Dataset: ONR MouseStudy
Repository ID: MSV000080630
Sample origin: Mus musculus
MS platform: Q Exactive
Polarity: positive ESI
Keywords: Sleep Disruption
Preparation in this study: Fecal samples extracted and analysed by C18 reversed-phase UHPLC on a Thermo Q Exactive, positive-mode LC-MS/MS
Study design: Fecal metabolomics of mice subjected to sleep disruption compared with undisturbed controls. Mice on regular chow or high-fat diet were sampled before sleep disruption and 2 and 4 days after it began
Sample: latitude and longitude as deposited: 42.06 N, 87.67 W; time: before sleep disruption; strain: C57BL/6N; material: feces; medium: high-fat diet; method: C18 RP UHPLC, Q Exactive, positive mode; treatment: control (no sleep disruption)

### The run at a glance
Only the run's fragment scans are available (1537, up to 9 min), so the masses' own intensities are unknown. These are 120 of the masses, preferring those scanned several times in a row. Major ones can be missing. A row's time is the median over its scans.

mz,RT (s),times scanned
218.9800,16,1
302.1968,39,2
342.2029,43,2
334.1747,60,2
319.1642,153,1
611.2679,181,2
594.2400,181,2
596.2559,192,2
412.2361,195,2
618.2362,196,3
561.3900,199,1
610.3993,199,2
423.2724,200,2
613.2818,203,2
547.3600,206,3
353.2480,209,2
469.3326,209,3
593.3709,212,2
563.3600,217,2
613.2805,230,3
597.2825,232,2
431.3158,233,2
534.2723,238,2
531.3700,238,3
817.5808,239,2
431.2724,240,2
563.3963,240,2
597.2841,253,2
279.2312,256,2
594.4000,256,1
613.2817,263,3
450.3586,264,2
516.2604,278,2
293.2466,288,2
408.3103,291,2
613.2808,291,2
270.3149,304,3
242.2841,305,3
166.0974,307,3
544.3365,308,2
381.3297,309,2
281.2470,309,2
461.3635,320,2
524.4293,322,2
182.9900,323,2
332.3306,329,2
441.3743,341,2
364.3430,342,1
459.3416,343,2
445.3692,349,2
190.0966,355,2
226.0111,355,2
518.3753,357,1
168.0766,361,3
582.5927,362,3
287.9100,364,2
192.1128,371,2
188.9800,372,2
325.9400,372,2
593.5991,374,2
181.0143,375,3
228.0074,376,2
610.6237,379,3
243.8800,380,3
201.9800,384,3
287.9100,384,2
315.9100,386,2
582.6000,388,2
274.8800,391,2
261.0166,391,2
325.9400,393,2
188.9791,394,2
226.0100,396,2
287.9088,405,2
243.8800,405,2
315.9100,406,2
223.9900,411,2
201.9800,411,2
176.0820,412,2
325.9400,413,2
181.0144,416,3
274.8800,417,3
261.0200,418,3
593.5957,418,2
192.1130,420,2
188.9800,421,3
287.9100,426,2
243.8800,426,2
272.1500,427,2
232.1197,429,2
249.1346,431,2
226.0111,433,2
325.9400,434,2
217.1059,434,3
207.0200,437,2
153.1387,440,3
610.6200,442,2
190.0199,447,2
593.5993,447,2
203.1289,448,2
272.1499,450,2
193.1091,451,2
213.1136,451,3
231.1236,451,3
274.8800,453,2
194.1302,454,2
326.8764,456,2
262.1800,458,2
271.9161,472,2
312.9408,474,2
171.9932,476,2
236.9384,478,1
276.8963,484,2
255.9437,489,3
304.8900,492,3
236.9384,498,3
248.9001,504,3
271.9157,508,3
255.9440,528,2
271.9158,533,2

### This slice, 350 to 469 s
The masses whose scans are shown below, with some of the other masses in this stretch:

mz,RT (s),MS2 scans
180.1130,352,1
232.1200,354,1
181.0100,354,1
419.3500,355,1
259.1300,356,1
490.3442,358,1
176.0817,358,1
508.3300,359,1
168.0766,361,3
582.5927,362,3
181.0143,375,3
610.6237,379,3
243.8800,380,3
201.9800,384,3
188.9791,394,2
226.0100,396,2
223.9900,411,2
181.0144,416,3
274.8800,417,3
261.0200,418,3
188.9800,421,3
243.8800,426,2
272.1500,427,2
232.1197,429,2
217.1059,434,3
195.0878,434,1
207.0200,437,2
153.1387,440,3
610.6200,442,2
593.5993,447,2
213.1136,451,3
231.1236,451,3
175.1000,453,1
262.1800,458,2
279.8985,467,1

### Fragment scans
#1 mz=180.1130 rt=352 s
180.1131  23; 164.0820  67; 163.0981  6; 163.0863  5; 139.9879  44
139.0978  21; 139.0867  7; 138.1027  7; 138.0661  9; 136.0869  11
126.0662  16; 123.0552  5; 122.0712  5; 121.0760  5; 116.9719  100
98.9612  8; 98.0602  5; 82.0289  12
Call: Ion formula probably C9H14N3O+.

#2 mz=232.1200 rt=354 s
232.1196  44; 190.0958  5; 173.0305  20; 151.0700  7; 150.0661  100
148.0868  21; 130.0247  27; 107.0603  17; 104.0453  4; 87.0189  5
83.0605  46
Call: Ion C11H14N5O+, likely [M+H]+ of C11H13N5O; structure open.
Annotated peaks:
- 232.1196 = precursor
- 150.0661 = C7H8N3O+ (loss of C4H6N2)
- 148.0868 = C8H10N3+ (loss of C3H4N2O)
- 107.0603 = C6H7N2+ (loss of C5H7N3O)
- 83.0605 = C4H7N2+ (loss of C7H7N3O)

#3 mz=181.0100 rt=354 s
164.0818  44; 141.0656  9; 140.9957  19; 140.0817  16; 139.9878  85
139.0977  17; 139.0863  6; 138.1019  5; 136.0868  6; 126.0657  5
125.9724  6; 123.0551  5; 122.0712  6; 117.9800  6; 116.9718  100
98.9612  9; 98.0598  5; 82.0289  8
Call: No formula scored well. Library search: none.

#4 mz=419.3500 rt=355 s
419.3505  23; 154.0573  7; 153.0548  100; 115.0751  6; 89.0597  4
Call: Ion C27H47O3+, likely [M+H]+ of C27H46O3; structure open.
Annotated peaks:
- 419.3505 = precursor
- 153.0548 = C8H9O3+
- 115.0751 = C6H11O2+
Ranked candidates for C27H46O3 [M+H]+:
- CCCCCCCCCCCCCCCCCCCCC1=CC(=O)C=C(OC)C1=O (in silico): 8%
- COc1c(O)cc(O)cc1CCC(C)CCCC(C)CCCC(C)CCC=C(C)C: 4%
- none of these: 88%

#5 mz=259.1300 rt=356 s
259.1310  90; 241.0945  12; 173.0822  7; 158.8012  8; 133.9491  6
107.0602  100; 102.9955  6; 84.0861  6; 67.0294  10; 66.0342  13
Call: Ion formula probably C12H15N6O+.
Annotated peaks:
- 259.1310 = precursor
- 241.0945 = C12H11N5O+•
- 173.0822 = C9H9N4+ (loss of C3H6N2O)
- 107.0602 = C6H7N2+ (loss of C6H8N4O)
- 67.0294 = C3H3N2+ (loss of C9H12N4O)
- 66.0342 = C4H4N+ (loss of C8H11N5O)

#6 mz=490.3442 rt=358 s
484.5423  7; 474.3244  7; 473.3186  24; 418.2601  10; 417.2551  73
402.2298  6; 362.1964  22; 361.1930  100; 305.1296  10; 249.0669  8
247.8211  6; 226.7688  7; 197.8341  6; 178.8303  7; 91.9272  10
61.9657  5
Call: Ion formula probably C29H49NO3P+. This scan alone may not settle the call.
Annotated peaks:
- 473.3186 = C29H46O3P+ (loss of NH3)
- 417.2551 = C25H38O3P+ (loss of C4H11N)
- 361.1930 = C21H30O3P+ (loss of C8H19N)
- 305.1296 = C17H22O3P+ (loss of C12H27N)
- 249.0669 = C13H14O3P+
Ranked candidates for C29H45O3P [M+NH4]+:
- bis(2,4-ditert-butylphenyl) methyl phosphite, COP(Oc1ccc(C(C)(C)C)cc1C(C)(C)C)Oc1ccc(C(C)(C)C)cc1C(C)(C)C: 29%
- CC(C)(C)c1ccc(OP(C)(=O)Oc2ccc(C(C)(C)C)cc2C(C)(C)C)c(C(C)(C)C)c1: 8%
- none of these: 63%

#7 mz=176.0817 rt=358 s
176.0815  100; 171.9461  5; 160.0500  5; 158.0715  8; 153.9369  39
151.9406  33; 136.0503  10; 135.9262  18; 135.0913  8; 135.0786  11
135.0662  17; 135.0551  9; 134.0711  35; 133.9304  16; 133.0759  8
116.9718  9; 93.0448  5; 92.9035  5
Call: Ion formula probably C9H10N3O+.

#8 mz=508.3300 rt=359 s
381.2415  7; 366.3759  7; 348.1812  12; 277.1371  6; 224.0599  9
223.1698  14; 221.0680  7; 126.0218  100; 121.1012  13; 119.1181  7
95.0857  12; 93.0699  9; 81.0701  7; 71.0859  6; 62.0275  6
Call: Small ions: 121.1012 C9H13+, 119.1181 C5H15N2O+, 95.0857 C7H11+, 93.0699 C7H9+, 81.0701 C6H9+, 71.0859 C5H11+. No formula scored well. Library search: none.

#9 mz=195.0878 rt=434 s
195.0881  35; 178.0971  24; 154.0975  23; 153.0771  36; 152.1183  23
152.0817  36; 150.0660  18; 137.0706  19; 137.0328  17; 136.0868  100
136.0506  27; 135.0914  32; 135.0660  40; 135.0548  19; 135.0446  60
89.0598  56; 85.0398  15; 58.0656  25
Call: Ion C8H11N4O2+, likely [M+H]+ of C8H10N4O2; structure open.
Annotated peaks:
- 195.0881 = precursor
- 153.0771 = C6H9N4O+ (loss of C2H2O)
- 152.0817 = C7H10N3O+ (loss of HNCO)
- 150.0660 = C7H8N3O+ (loss of CH3NO)
- 137.0706 = C7H9N2O+ (loss of CH2N2O)
- 136.0868 = C7H10N3+ (loss of CHNO2)
- 135.0660 = C6H7N4+ (loss of C2H4O2)
- 135.0548 = C7H7N2O+ (loss of CH4N2O)
- 85.0398 = C3H5N2O+ (loss of C5H6N2O)
- 58.0656 = C3H8N+ (loss of C5H3N3O2)
Ranked candidates for C8H10N4O2 [M+H]+:
- CC(=O)Nc1cc(NC(C)=O)ncn1: 10%
- none of these: 90%

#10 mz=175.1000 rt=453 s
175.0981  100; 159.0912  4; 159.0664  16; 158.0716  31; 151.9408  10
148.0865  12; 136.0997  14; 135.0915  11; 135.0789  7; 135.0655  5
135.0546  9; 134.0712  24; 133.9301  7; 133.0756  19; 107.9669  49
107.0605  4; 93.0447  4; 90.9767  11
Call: Ion formula probably C9H11N4+.
Annotated peaks:
- 175.0981 = precursor
- 159.0664 = C8H7N4+ (loss of CH4)
- 158.0716 = C9H8N3+ (loss of NH3)
- 148.0865 = C8H10N3+ (loss of HCN)
- 135.0915 = C8H11N2+ (loss of CN2)
- 135.0789 = C7H9N3+•
- 135.0655 = C6H7N4+ (loss of C3H4)
- 134.0712 = C7H8N3+ (loss of C2H3N)
- 133.0756 = C8H9N2+ (loss of CH2N2)
- 107.0605 = C6H7N2+ (loss of C3H4N2)
- 93.0447 = C5H5N2+ (loss of C4H6N2)

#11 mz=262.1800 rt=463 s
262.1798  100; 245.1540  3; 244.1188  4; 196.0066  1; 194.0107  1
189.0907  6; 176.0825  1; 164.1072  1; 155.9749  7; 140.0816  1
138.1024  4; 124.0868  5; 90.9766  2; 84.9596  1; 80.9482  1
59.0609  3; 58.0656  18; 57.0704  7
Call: Ion C16H24NO2+, likely [M+H]+ of C16H23NO2; structure open.
Annotated peaks:
- 262.1798 = precursor
- 245.1540 = C16H21O2+ (loss of NH3)
- 189.0907 = C12H13O2+ (loss of C4H11N)
- 164.1072 = C10H14NO+ (loss of C6H10O)
- 58.0656 = C3H8N+
- 57.0704 = C4H9+

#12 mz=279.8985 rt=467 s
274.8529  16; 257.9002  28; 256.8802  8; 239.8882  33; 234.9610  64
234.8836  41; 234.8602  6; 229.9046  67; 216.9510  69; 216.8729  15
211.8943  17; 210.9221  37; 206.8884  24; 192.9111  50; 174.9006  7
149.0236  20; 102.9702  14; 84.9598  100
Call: Likely inorganic or metal-containing ion.

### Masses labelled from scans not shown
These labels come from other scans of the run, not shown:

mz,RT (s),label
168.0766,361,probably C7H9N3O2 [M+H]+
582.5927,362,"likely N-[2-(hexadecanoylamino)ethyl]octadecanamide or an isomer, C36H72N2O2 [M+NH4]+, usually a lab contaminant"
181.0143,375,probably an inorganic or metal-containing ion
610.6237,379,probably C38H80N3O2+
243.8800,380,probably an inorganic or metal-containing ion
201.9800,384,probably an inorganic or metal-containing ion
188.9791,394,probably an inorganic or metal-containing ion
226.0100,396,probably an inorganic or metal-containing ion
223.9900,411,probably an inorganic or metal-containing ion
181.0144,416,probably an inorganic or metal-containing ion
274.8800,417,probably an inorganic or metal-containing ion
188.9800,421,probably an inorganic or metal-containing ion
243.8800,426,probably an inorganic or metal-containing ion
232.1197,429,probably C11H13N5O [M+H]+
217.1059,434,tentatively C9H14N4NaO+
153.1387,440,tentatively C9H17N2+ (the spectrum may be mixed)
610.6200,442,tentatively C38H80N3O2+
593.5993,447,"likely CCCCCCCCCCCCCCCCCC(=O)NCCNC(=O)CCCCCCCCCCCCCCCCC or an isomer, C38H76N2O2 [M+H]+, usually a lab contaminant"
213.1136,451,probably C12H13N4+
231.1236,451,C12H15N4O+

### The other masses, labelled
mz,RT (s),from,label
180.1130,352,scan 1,tentatively C9H14N3O+
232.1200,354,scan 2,probably C11H13N5O [M+H]+
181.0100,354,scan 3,unlabelled
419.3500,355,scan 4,probably C27H46O3 [M+H]+
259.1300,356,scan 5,tentatively C12H15N6O+
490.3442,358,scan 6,tentatively C29H49NO3P+
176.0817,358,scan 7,tentatively C9H10N3O+
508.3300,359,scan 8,unlabelled
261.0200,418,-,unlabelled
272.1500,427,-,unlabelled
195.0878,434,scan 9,probably C8H10N4O2 [M+H]+
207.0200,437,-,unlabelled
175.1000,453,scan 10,tentatively C9H11N4+
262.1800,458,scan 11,probably C16H23NO2 [M+H]+
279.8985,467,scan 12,probably an inorganic or metal-containing ion